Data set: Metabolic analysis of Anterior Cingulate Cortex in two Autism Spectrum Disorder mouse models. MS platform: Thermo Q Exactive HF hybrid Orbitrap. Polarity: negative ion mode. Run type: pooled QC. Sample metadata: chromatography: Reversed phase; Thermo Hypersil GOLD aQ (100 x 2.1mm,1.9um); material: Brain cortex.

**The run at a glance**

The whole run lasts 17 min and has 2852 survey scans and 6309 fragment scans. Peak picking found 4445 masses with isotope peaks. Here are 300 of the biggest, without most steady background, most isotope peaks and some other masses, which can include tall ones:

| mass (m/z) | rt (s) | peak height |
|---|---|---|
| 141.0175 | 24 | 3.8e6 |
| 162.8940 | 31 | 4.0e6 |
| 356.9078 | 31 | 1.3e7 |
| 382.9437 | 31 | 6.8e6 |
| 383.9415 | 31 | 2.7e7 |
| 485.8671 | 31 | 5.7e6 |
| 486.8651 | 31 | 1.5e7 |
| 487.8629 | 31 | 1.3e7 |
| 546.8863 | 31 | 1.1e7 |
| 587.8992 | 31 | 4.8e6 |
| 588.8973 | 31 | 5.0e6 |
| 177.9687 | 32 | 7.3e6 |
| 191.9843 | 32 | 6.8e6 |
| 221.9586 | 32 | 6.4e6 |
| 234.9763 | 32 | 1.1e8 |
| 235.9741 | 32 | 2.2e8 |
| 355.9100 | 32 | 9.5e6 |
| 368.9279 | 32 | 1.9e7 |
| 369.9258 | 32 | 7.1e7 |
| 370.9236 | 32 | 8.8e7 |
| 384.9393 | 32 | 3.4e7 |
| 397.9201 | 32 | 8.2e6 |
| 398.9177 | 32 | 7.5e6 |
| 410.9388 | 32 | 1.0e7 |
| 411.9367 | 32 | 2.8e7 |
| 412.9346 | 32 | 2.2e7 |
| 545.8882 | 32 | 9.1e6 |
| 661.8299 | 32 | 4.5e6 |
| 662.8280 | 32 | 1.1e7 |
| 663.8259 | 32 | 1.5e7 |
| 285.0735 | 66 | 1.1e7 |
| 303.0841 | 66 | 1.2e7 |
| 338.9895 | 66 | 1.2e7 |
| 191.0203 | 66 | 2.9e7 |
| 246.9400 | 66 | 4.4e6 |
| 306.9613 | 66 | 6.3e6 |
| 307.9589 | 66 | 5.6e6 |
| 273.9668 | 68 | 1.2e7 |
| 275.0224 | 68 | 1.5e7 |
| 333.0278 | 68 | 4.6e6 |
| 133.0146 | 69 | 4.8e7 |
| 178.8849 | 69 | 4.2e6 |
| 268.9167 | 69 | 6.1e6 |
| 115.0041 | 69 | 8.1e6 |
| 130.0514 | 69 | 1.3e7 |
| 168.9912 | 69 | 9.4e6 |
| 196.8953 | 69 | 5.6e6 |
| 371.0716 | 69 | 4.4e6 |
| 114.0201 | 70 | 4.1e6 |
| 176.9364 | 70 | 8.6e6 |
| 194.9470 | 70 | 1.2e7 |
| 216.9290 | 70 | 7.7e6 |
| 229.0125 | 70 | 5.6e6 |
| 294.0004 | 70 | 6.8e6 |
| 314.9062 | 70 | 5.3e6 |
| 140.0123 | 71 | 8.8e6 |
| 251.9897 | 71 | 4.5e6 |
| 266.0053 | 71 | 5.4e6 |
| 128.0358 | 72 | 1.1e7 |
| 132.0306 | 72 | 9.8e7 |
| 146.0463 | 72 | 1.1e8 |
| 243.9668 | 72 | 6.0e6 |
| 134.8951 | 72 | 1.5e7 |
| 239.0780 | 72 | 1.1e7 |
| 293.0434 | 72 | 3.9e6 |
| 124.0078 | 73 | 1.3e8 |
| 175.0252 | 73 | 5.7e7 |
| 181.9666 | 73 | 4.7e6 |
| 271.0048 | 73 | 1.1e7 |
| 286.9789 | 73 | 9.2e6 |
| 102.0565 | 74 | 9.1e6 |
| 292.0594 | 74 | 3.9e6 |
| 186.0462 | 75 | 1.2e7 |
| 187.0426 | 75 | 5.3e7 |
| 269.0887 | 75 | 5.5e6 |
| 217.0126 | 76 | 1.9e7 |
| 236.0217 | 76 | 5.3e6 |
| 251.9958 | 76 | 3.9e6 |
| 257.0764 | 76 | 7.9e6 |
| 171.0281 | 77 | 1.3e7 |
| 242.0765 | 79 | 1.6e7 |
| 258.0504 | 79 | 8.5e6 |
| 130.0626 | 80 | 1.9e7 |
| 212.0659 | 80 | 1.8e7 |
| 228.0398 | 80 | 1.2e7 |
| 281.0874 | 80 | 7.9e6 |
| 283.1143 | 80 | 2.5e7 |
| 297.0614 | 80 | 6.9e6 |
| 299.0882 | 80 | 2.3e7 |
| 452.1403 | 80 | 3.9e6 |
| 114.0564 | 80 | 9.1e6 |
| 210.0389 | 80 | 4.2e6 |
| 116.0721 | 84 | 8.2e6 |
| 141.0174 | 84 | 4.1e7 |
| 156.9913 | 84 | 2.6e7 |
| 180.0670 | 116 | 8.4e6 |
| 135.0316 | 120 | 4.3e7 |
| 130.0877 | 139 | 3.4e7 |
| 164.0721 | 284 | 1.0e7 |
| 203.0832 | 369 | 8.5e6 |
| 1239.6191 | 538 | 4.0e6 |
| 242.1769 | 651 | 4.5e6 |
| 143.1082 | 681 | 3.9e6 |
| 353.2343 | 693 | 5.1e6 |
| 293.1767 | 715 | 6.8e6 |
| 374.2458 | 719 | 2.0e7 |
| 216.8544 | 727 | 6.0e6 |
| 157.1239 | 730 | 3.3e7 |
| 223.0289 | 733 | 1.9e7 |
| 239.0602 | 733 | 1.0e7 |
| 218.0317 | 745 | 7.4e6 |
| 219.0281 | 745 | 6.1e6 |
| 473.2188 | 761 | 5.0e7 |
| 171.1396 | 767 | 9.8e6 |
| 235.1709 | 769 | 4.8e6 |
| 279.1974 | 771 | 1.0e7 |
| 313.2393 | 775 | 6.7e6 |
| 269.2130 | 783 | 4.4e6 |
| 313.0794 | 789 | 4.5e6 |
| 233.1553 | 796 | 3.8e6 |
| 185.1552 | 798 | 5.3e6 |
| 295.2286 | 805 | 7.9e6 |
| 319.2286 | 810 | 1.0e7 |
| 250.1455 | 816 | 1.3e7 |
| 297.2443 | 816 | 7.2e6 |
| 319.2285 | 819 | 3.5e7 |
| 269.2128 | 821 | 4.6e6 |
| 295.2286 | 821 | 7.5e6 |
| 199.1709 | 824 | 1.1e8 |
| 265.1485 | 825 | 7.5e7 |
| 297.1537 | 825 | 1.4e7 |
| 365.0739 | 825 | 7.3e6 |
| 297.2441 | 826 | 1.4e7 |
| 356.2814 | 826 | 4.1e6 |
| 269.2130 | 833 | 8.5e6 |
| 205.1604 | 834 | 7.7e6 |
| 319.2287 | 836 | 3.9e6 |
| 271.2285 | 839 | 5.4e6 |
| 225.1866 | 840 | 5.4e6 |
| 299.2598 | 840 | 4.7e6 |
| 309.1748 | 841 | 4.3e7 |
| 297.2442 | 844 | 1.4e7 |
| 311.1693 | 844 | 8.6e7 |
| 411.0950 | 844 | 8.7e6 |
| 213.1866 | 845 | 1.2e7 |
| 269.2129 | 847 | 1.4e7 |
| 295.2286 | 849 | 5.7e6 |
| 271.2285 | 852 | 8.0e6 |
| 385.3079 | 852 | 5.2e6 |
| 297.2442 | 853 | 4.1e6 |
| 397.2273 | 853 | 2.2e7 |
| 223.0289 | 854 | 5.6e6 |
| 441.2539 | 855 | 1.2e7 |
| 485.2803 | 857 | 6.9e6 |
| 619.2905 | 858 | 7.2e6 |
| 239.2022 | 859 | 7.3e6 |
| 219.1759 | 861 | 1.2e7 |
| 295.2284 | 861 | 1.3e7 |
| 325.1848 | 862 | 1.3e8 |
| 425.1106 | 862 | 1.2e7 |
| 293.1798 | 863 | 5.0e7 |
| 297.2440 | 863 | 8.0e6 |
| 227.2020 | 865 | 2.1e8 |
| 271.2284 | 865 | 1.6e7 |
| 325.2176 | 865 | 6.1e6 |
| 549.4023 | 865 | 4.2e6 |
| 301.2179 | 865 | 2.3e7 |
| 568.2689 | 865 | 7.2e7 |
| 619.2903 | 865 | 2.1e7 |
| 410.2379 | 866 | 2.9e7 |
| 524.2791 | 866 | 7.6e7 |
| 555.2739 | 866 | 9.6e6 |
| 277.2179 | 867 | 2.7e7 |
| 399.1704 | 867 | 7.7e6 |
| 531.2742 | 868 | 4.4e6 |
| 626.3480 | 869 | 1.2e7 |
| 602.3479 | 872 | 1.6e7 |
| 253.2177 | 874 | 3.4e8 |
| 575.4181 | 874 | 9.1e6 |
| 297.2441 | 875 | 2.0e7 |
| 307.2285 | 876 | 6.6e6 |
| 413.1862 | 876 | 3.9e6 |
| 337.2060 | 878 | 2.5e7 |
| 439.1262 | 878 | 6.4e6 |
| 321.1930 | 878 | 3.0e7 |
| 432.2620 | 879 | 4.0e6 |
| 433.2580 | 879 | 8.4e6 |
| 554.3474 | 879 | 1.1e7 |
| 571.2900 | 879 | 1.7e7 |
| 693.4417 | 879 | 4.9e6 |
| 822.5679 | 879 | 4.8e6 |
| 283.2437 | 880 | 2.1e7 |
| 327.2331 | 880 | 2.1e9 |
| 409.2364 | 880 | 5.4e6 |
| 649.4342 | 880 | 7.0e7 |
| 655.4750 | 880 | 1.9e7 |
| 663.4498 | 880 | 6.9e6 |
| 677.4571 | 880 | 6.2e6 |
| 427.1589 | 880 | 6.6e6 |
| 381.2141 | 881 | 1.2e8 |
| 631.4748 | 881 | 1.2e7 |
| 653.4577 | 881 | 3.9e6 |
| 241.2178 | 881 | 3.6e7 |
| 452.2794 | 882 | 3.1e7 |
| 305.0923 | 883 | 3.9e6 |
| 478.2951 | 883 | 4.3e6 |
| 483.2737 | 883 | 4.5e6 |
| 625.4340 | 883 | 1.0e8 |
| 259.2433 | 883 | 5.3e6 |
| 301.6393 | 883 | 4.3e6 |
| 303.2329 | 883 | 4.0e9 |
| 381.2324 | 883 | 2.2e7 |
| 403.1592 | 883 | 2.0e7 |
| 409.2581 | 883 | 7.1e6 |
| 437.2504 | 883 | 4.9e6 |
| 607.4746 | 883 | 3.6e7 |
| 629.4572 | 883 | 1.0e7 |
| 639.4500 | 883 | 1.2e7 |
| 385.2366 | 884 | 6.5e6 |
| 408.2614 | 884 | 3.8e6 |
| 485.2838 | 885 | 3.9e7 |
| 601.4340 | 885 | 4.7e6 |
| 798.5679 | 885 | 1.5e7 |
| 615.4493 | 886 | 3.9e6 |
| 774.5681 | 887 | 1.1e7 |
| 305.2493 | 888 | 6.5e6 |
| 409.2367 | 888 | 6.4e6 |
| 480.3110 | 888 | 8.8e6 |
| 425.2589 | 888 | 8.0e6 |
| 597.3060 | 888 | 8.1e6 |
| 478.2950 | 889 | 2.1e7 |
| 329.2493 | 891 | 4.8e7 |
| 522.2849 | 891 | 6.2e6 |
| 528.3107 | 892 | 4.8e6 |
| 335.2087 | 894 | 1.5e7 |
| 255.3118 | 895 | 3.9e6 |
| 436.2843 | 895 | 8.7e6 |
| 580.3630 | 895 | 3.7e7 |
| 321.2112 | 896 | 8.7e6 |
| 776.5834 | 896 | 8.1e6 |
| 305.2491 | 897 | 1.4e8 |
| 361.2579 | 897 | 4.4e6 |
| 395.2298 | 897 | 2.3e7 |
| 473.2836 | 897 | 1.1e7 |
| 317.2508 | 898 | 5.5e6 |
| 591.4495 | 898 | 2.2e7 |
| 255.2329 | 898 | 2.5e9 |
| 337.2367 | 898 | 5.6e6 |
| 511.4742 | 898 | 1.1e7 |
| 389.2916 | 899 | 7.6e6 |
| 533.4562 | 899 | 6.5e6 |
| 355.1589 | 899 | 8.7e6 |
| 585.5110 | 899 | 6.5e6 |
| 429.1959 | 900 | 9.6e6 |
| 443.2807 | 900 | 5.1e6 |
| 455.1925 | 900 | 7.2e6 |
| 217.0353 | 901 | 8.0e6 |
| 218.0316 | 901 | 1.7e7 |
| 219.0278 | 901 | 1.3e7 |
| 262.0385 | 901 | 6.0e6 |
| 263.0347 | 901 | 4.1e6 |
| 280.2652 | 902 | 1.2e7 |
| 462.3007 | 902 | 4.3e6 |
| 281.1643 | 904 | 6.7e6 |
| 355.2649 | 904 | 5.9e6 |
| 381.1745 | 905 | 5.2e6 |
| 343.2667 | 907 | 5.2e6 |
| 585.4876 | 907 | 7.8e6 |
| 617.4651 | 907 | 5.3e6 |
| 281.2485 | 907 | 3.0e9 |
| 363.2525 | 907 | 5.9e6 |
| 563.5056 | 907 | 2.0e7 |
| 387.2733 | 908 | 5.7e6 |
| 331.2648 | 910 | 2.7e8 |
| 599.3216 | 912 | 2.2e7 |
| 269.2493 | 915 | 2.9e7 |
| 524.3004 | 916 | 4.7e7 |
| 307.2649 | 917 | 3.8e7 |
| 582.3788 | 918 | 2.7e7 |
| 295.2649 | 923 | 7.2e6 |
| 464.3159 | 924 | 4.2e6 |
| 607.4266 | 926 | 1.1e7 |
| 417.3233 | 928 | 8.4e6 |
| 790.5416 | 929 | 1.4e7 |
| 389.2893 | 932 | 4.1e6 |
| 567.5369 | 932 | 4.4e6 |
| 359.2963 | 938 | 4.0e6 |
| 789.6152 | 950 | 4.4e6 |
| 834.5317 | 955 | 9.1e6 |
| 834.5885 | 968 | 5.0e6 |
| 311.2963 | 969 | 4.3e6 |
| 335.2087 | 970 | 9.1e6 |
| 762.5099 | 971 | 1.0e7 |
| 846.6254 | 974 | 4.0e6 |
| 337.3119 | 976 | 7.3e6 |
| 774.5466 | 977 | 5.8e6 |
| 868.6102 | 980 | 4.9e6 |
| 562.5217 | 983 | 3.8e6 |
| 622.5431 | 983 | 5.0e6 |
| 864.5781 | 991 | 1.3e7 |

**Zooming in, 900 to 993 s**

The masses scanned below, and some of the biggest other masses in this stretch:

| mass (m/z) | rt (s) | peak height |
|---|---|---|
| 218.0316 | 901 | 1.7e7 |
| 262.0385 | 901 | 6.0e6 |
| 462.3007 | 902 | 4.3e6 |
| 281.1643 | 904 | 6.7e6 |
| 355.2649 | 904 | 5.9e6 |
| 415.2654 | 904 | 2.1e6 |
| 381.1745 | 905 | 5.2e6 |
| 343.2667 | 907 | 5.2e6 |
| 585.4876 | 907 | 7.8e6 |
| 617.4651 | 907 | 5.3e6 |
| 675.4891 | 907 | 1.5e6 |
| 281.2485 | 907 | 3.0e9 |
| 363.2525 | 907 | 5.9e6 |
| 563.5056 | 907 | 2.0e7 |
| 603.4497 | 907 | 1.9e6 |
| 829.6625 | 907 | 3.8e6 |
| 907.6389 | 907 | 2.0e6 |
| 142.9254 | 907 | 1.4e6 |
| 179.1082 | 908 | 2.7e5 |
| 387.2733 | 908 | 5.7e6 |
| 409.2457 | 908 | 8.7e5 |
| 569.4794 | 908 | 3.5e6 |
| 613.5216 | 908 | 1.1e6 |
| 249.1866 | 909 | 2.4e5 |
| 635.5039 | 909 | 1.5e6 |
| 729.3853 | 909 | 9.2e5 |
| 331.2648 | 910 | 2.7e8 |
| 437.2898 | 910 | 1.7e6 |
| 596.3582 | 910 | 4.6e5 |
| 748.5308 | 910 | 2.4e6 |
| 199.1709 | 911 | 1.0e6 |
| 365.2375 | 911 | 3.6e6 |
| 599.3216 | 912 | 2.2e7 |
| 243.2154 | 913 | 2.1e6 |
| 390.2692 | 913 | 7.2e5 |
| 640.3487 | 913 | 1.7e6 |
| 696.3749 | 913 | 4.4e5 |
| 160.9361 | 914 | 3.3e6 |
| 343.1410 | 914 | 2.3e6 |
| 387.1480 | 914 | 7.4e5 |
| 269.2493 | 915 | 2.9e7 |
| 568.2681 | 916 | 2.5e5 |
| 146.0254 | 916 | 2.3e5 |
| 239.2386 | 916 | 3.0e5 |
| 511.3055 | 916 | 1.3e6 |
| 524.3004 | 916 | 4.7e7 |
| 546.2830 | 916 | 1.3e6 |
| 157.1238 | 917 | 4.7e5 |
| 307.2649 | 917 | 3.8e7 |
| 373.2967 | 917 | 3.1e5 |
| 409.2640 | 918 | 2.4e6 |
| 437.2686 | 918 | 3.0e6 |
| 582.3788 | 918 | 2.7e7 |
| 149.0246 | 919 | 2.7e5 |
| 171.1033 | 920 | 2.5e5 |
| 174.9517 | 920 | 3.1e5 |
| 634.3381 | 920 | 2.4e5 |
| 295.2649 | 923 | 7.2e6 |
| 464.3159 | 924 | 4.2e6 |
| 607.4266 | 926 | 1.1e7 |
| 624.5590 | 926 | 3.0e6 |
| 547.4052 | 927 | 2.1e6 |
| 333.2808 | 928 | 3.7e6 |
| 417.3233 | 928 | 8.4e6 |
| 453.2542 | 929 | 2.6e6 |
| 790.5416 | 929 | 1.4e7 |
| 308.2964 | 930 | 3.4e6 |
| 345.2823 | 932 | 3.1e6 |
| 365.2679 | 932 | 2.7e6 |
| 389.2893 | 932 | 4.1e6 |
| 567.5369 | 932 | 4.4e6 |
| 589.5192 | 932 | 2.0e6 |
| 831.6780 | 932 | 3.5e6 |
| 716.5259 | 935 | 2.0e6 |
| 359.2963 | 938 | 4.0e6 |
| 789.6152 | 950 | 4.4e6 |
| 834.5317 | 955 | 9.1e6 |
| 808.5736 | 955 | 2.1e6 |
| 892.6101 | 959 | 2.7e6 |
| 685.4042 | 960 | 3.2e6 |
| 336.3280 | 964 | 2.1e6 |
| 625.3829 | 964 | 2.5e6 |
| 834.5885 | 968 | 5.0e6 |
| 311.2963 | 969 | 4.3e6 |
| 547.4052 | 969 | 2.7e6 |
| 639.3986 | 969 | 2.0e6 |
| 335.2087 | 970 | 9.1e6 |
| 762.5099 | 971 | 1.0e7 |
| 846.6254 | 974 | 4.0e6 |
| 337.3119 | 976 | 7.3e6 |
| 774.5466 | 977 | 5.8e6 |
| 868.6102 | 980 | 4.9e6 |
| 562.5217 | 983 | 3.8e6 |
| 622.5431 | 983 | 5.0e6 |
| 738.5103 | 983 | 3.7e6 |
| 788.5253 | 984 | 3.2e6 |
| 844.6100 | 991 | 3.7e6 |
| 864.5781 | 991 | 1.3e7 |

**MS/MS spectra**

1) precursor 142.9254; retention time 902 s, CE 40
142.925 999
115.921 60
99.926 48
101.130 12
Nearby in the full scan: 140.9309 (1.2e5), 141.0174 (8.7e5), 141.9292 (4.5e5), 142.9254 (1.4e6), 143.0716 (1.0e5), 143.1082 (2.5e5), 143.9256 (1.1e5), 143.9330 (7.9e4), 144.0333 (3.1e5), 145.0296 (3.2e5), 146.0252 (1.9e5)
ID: Ion C3BrN2-, likely [M-H]- of C3HBrN2; structure open.

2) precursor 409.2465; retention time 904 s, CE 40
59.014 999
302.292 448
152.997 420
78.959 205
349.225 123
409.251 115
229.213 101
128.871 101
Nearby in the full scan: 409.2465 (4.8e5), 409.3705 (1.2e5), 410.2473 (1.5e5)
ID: Precursor loses C2H4O2 to 349.225. No confident formula. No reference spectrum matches.

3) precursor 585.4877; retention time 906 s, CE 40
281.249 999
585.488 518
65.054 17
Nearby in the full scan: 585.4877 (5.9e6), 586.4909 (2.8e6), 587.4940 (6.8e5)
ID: Tentatively FAHFA 36:1, CCCCCCCCC=CCCCCCCCC(=O)OC(CCCCCCCCC)CCCCCCCC(=O)O or a related isomer (C36H68O4, [M+Na-2H]-). Another ion of the same compound would help confirm this.
Peak assignments:
  m/z 585.488 C36H66NaO4- (precursor)
  m/z 281.249 C18H33O2-

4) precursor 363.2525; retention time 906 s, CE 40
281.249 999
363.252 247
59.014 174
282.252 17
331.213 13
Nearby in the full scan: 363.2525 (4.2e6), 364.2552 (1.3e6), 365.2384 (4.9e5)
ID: Best ion formula, uncertain: C20H36NaO4-. Another ion of the same compound would help confirm this.
Peak assignments:
  m/z 363.252 C20H36NaO4- (precursor)
  m/z 281.249 C18H33O2-
  m/z 59.014 C2H3O2-

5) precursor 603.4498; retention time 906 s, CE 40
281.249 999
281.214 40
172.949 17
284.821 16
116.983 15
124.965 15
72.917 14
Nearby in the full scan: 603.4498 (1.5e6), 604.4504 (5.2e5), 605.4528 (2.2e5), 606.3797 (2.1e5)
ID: Ranked ion formulas (unconfirmed): C33H63O9- 0.90; C34H59N4O5- 0.09. Under C33H63O9-: fragment formulas: 281.249 C18H33O2-, 281.214 C17H29O3-. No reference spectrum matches.

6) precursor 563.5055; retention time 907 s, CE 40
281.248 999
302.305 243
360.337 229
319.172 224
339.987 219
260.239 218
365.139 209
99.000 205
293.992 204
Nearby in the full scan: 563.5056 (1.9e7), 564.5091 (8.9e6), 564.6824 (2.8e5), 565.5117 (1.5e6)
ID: Comes out with scan 3, and together they fit one molecule, C36H68O4, as [M+Na-2H]- there and [M-H]- here. So this ion is probably C36H67O4-.

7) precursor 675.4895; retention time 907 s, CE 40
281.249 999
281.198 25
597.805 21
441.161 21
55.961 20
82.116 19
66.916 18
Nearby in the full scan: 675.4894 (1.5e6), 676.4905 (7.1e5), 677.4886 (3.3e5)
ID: Ranked ion formulas (unconfirmed): C37H73O6P2- 0.42. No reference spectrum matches.

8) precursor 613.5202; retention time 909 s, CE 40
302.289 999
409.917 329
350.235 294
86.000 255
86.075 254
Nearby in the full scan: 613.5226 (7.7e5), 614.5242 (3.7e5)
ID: Best ion formula, uncertain: C40H69O4-. This scan alone may not settle the call. Much of the strong signal is not assigned to this ion.

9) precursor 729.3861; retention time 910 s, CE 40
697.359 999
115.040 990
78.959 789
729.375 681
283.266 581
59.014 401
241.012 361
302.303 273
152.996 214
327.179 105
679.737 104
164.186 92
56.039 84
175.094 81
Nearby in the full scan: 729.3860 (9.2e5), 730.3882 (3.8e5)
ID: Precursor loses CH4O to 697.359. Ranked ion formulas (unconfirmed): C34H58N4O11P- 0.10. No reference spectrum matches.

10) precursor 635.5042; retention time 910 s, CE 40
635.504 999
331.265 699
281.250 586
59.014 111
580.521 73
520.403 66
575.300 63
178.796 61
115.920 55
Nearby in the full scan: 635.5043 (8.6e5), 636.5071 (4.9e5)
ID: Best ion formula, uncertain: C40H68NaO4-. Another ion of the same compound would help confirm this.
Peak assignments:
  m/z 635.504 C40H68NaO4- (precursor)
  m/z 331.265 C22H35O2-
  m/z 281.250 C18H33O2-
  m/z 59.014 C2H3O2-

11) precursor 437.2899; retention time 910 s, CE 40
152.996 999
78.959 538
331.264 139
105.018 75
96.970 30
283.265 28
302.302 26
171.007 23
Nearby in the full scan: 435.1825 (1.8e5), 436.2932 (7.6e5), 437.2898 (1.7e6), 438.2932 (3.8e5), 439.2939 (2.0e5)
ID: Best ion formula, uncertain: C23H42NaO6-. Another ion of the same compound would help confirm this.
Peak assignments:
  m/z 331.264 C22H35O2-

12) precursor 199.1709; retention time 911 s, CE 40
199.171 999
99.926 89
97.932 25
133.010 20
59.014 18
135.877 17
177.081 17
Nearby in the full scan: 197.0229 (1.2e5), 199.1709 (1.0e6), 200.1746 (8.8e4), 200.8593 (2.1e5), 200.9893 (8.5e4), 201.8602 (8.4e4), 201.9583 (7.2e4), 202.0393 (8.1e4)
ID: The ion is C12H23O2-.

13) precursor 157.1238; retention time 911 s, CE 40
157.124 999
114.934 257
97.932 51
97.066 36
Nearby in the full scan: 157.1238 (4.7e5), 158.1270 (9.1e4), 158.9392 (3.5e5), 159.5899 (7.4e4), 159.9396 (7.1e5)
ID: Ion C9H17O2-, likely [M-H]- of C9H18O2; structure open.

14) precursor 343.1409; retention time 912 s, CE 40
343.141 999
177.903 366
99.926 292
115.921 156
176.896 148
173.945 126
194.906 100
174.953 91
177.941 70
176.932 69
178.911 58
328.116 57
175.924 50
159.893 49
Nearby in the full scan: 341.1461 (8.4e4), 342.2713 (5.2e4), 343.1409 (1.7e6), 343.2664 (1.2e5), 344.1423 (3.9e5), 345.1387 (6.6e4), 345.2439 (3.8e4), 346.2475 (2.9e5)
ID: Reads as metal adduct ion. Possibly formed in the source.

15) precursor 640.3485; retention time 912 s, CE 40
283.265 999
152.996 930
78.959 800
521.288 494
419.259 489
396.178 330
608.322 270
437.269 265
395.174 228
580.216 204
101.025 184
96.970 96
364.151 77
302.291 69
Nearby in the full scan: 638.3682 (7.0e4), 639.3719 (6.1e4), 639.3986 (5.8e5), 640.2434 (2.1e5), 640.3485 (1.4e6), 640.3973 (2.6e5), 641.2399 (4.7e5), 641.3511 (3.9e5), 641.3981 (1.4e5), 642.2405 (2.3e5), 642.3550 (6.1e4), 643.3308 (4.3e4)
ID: Tentatively the lipid PS 21:0 (C27H52NO10P, [M+CH3COO]-).
Peak assignments:
  m/z 608.322 C28H51NO11P-
  m/z 521.288 C25H46O9P-
  m/z 437.269 C21H42O7P-
  m/z 419.259 C21H40O6P-
  m/z 283.265 C18H35O2-
  m/z 152.996 C3H6O5P-
  m/z 101.025 C4H5O3-
  m/z 96.970 H2O4P-
  m/z 78.959 O3P-

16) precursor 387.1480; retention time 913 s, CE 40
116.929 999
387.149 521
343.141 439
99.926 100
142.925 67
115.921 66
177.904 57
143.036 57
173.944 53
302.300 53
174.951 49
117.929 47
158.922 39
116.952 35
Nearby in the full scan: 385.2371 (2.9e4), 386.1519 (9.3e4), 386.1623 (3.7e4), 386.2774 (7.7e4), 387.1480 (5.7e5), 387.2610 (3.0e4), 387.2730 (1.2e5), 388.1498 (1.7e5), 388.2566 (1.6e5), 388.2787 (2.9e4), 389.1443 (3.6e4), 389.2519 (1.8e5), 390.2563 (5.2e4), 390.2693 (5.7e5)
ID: Reads as iron adduct ion (FeC17H31O6-).

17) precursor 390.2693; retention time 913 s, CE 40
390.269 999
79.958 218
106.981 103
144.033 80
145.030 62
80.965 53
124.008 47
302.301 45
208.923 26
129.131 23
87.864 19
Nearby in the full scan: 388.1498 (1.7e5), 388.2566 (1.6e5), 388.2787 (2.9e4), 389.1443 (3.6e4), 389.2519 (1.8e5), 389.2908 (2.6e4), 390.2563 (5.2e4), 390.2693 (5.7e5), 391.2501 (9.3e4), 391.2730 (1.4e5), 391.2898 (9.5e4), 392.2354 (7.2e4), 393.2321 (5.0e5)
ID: Tentatively Tau-C18:0, CCCCCCCCCCCCCCCCCC(=O)NCCS(=O)(=O)O or a related isomer (C20H41NO4S, [M-H]-). Class: Fatty Acyls.
Peak assignments:
  m/z 390.269 C20H40NO4S- (precursor)
  m/z 124.008 C2H6NO3S-
  m/z 106.981 C2H3O3S-
  m/z 80.965 HO3S-

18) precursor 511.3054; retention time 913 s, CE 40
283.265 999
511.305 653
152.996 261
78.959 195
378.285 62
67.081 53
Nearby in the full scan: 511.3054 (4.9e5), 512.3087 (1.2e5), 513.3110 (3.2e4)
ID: Tentatively the lipid LPG 18:0 (C24H49O9P, [M-H]-).
Peak assignments:
  m/z 511.305 C24H48O9P- (precursor)
  m/z 283.265 C18H35O2-
  m/z 152.996 C3H6O5P-
  m/z 78.959 O3P-

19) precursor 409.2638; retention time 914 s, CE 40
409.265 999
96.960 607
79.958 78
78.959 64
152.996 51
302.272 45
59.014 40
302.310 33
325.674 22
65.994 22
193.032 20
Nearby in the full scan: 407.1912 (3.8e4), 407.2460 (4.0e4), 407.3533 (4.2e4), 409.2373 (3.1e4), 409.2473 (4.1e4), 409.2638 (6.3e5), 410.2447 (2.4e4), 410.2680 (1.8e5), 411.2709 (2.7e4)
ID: Ranked ion formulas (unconfirmed): C20H41O6S- 0.37. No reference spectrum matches.

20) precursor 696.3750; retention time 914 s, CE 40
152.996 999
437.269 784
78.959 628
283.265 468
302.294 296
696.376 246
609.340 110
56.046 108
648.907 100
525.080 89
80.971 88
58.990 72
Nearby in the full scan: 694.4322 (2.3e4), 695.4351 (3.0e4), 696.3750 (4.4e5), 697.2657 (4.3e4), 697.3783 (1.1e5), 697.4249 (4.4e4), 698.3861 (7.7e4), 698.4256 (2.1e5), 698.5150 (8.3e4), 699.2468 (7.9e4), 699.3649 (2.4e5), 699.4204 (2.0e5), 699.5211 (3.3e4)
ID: Best ion formula, uncertain: C32H59NO13P-. Another ion of the same compound would help confirm this.
Peak assignments:
  m/z 696.376 C32H59NO13P- (precursor)
  m/z 437.269 C21H42O7P-
  m/z 283.265 C18H35O2-
  m/z 152.996 C3H6O5P-
  m/z 78.959 O3P-

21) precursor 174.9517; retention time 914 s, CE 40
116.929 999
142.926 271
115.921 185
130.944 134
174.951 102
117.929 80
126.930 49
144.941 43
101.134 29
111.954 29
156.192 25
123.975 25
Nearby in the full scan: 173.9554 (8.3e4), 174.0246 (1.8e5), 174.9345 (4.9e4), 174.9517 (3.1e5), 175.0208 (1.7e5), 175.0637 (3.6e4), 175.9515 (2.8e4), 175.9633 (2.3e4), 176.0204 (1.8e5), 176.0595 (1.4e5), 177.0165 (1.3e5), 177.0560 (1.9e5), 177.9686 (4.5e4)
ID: Reads as inorganic or metal-containing ion.

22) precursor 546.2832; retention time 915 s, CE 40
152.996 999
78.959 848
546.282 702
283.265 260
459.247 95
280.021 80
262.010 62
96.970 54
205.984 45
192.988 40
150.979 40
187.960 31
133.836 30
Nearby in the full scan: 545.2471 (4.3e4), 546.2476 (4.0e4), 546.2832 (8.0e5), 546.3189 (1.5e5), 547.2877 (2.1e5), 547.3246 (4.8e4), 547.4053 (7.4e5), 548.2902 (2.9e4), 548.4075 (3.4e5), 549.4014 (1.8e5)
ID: Probably LPS 18:0, C24H48NO9P, as [M+Na-2H]-. Another ion of the same compound would help confirm this.
Peak assignments:
  m/z 546.282 C24H46NNaO9P- (precursor)
  m/z 283.265 C18H35O2-
  m/z 280.021 C6H12NNaO8P-
  m/z 262.010 C6H10NNaO7P-
  m/z 205.984 C3H6NNaO6P-
  m/z 150.979 CH5NaO5P-
  m/z 96.970 H2O4P-
  m/z 78.959 O3P-

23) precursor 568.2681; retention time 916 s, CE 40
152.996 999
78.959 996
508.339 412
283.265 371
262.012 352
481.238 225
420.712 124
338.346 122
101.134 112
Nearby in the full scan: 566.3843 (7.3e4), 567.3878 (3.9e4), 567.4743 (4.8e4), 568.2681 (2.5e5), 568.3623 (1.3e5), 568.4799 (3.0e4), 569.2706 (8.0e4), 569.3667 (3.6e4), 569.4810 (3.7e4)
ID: Probably LPS 22:6, C28H44NO9P, as [M-H]-.
Peak assignments:
  m/z 481.238 C25H38O7P-
  m/z 283.265 C18H35O2-
  m/z 262.012 C8H9NO7P-
  m/z 152.996 C3H6O5P-
  m/z 101.134 C7H17-
  m/z 78.959 O3P-

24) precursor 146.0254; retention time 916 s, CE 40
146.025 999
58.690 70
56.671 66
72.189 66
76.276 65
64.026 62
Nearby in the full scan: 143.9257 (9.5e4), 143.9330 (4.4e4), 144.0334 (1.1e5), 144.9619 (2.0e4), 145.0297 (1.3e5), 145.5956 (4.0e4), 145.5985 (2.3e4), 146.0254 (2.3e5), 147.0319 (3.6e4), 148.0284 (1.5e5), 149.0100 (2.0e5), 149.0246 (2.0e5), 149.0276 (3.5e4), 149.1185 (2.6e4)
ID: Best ion formula, uncertain: C8H4NO2-. This scan alone may not settle the call.

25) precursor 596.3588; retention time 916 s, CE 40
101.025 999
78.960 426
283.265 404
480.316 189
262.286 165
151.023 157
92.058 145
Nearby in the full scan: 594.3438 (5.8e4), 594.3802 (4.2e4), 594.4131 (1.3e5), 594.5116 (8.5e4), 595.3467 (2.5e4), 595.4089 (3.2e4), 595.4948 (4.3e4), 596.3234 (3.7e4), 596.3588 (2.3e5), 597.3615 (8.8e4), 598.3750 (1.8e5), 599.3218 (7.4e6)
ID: Ion C28H55NO10P-, likely [M-H]- of C28H56NO10P; structure open. Class: Glycerophospholipids.
Ranked candidates for C28H56NO10P [M-H]-:
  14% CCCCCCCCCCCCCCCCCC(=O)OCC(COP(=O)(O)OCCN)OC(=O)CCC(O)OC (in silico)
  86% not listed
Peak assignments:
  m/z 283.265 C18H35O2-
  m/z 101.025 C4H5O3-
  m/z 78.960 O3P-

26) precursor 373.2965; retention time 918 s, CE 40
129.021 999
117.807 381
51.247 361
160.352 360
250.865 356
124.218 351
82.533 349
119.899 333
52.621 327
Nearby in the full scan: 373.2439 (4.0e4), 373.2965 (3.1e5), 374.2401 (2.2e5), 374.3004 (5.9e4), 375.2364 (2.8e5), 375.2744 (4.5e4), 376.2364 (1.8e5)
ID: Best ion formula, uncertain: C21H41O5-. Much of the strong signal is not assigned to this ion.

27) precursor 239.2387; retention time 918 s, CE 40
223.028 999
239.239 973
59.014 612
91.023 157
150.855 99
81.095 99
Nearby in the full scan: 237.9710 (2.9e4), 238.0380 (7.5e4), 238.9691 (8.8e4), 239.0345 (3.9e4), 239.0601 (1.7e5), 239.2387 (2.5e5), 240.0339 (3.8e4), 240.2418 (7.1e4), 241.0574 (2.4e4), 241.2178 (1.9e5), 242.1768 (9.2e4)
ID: Best ion formula, uncertain: C16H31O-. Another ion of the same compound would help confirm this. Much of the strong signal is not assigned to this ion. The spectrum may be mixed.

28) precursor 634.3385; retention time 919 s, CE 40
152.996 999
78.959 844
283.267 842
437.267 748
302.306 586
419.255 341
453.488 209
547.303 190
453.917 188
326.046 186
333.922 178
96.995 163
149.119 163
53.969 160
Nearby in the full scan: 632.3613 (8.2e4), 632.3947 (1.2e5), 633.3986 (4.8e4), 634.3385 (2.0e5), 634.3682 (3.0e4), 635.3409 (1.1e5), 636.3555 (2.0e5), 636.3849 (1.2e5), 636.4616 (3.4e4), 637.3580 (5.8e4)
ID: Best ion formula, uncertain: C30H53NO11P-.

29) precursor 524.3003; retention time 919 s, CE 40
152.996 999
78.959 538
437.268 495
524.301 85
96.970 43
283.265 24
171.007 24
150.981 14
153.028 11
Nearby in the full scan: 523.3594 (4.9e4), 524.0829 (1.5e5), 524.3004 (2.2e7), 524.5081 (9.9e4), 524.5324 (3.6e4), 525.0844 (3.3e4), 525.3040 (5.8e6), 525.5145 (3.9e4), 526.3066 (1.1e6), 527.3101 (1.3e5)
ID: Comes out with scan 22, and the two masses fit one molecule, C24H48NO9P, as [M+Na-2H]- there and [M-H]- here. C24H48NO9P, seen as [M-H]-: LPS 18:0. Branching and the place of the chain on the backbone are not determined. Belongs to lysophosphatidylserine.
Peak assignments:
  m/z 524.301 C24H47NO9P- (precursor)
  m/z 437.268 C21H42O7P-
  m/z 283.265 C18H35O2-
  m/z 171.007 C3H8O6P-
  m/z 152.996 C3H6O5P-
  m/z 78.959 O3P-

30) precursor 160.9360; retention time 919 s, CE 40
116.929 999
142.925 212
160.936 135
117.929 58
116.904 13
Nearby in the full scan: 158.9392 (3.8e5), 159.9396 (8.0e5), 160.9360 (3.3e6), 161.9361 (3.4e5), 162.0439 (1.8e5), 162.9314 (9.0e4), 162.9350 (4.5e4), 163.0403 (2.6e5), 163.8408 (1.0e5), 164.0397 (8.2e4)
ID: Reads as inorganic or metal-containing ion.

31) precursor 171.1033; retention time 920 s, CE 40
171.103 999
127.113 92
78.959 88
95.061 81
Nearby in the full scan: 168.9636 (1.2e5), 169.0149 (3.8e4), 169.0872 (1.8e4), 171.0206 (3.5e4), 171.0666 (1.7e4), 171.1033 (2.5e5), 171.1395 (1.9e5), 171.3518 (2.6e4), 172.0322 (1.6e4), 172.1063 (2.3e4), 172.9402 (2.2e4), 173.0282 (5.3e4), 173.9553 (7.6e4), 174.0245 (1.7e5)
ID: The ion is C9H15O3-. The spectrum may be mixed.

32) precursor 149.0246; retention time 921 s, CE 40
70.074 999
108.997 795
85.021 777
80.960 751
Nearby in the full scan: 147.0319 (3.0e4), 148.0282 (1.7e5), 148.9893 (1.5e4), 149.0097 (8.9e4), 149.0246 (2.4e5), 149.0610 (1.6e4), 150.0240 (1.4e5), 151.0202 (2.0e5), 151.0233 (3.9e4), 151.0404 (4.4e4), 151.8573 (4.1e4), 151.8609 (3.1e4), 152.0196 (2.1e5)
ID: Best ion formula, uncertain: C8H5O3-. Much of the strong signal is not assigned to this ion.

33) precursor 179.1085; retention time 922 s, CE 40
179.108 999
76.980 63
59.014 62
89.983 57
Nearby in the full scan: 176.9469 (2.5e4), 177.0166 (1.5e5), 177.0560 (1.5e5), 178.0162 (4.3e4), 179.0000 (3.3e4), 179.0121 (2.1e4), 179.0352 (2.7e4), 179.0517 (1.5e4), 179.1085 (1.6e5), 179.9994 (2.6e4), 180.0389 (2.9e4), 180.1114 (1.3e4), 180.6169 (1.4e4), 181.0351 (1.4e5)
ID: Best ion formula, uncertain: C11H15O2-.

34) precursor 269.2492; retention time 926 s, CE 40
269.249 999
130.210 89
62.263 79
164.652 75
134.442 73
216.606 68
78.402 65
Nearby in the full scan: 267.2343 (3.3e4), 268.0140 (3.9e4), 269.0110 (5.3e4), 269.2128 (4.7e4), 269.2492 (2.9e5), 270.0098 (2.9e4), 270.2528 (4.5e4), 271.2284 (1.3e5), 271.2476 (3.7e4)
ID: Best ion formula, uncertain: C17H33O2-. This scan alone may not settle the call.

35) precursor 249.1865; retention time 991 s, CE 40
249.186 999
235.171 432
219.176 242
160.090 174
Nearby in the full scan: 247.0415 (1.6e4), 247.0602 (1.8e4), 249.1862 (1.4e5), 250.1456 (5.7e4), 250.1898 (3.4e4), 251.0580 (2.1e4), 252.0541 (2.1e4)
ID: Ion C16H25O2-, likely [M-H]- of C16H26O2; structure open. Class: Benzene and substituted derivatives.
Ranked candidates for C16H26O2 [M-H]-:
  28% 2,6-ditert-butyl-4-(methoxymethyl)phenol, COCc1cc(C(C)(C)C)c(O)c(C(C)(C)C)c1
  6% 4-(methoxymethyl)-2,6-bis(2-methylpropyl)phenol, COCc1cc(CC(C)C)c(O)c(CC(C)C)c1
  6% Cc1cc(C(C)(C)CC(C)(C)C)cc(CO)c1O
  4% 2,6-di(butan-2-yl)-4-(methoxymethyl)phenol, CCC(C)c1cc(COC)cc(C(C)CC)c1O
  56% not listed
Peak assignments:
  m/z 249.186 C16H25O2- (precursor)
  m/z 235.171 C15H23O2-
  m/z 219.176 C15H23O-
  m/z 160.090 C11H12O-•

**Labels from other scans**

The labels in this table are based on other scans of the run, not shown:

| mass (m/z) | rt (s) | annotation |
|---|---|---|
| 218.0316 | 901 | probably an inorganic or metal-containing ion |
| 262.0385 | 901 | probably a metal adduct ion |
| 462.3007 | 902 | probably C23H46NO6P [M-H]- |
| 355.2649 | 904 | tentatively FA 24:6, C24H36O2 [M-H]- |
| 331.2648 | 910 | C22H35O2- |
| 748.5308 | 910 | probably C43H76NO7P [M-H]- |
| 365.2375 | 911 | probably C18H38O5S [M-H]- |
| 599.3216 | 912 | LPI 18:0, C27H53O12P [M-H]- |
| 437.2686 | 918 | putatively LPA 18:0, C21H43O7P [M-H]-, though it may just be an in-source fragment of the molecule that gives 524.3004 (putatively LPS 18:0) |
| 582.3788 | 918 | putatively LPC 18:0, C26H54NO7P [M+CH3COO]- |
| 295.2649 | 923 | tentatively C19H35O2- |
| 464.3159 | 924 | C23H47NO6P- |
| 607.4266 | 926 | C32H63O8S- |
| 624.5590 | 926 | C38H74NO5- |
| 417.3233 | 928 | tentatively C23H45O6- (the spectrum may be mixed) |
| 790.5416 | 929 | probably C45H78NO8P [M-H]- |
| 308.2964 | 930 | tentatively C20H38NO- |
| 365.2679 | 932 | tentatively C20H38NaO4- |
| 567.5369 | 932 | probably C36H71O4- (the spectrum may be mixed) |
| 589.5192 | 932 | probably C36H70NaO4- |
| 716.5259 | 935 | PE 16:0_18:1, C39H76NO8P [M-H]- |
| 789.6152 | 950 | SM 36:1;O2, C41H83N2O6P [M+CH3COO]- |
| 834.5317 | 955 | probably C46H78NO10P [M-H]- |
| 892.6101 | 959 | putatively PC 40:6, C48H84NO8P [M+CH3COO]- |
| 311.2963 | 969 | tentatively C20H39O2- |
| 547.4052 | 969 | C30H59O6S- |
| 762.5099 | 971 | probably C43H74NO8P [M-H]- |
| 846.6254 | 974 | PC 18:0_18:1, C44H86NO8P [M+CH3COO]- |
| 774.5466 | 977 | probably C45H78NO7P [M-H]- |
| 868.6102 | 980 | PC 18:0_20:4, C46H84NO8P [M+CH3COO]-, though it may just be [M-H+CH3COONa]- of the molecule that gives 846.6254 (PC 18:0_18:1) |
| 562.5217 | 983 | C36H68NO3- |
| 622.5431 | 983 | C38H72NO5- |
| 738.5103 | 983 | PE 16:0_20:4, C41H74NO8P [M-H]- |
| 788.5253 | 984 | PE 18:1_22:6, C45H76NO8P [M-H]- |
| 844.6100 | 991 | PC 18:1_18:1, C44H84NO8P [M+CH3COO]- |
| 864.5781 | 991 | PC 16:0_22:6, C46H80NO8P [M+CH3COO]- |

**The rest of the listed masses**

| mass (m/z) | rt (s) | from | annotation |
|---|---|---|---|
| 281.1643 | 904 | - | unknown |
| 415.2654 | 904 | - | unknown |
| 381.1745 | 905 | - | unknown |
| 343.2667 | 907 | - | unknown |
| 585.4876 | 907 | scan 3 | tentatively FAHFA 36:1 or an isomer, C36H68O4 [M+Na-2H]- |
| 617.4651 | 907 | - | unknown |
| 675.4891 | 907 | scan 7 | unknown |
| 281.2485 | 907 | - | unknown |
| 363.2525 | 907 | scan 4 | tentatively C20H36NaO4- |
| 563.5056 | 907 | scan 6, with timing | probably [M-H]- of the molecule that gives 585.4876 (tentatively FAHFA 36:1 or an isomer) |
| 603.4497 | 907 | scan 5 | unknown |
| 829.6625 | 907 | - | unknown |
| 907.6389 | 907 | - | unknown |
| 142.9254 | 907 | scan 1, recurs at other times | probably C3HBrN2 [M-H]- (perhaps background, or a peak's tail) |
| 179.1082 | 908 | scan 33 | tentatively C11H15O2- |
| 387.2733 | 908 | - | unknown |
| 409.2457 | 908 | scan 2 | unknown |
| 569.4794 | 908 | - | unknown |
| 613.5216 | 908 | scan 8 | tentatively C40H69O4- (the spectrum may be mixed) |
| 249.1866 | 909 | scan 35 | probably C16H26O2 [M-H]- |
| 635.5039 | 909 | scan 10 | tentatively C40H68NaO4- |
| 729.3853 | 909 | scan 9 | unknown |
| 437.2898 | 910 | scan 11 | tentatively C23H42NaO6- |
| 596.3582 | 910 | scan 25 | probably C28H56NO10P [M-H]- |
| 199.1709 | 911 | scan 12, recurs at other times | probably C12H23O2- (perhaps background, or a peak's tail) |
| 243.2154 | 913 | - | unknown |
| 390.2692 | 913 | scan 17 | tentatively Tau-C18:0 or an isomer, C20H41NO4S [M-H]- |
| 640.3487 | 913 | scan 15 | tentatively PS 21:0, C27H52NO10P [M+CH3COO]- |
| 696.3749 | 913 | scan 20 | tentatively C32H59NO13P- |
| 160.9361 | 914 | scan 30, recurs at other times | probably an inorganic or metal-containing ion (perhaps background, or a peak's tail) |
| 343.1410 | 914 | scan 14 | probably a metal adduct ion |
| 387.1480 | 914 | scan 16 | probably an iron adduct ion |
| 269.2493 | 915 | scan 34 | tentatively C17H33O2- |
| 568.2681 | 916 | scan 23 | likely LPS 22:6, C28H44NO9P [M-H]- |
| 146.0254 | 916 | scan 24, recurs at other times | tentatively C8H4NO2- (perhaps background, or a peak's tail) |
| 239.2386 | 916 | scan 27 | tentatively C16H31O- (the spectrum may be mixed) |
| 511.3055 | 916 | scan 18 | tentatively LPG 18:0, C24H49O9P [M-H]- |
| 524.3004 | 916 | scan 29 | putatively LPS 18:0, C24H48NO9P [M-H]- |
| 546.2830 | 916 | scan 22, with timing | probably [M+Na-2H]- of the molecule that gives 524.3004 (putatively LPS 18:0) |
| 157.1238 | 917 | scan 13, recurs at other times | probably C9H18O2 [M-H]- (perhaps background, or a peak's tail) |
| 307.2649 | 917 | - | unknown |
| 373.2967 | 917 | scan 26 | tentatively C21H41O5- (the spectrum may be mixed) |
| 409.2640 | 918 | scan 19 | unknown |
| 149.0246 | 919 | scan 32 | tentatively C8H5O3- (the spectrum may be mixed) |
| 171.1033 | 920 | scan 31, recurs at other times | probably C9H15O3- (the spectrum may be mixed) (perhaps background, or a peak's tail) |
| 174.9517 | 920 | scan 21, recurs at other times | probably an inorganic or metal-containing ion (perhaps background, or a peak's tail) |
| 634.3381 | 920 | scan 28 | tentatively C30H53NO11P- |
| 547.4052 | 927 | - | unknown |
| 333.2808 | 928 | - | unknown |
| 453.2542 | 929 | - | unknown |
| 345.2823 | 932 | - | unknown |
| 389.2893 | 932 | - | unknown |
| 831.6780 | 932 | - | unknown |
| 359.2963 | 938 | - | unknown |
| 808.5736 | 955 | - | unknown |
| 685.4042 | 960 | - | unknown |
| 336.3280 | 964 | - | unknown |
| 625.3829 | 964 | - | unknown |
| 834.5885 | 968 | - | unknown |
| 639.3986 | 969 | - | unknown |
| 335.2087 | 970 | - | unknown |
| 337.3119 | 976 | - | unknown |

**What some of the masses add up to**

- At 907 s, 2 masses probably come from one molecule, tentatively FAHFA 36:1 or an isomer (C36H68O4): 585.4876 [M+Na-2H]- and 563.5056 [M-H]-.
- At 916 s, 2 masses probably come from one molecule, putatively LPS 18:0 (C24H48NO9P): 524.3004 [M-H]- and 546.2830 [M+Na-2H]-.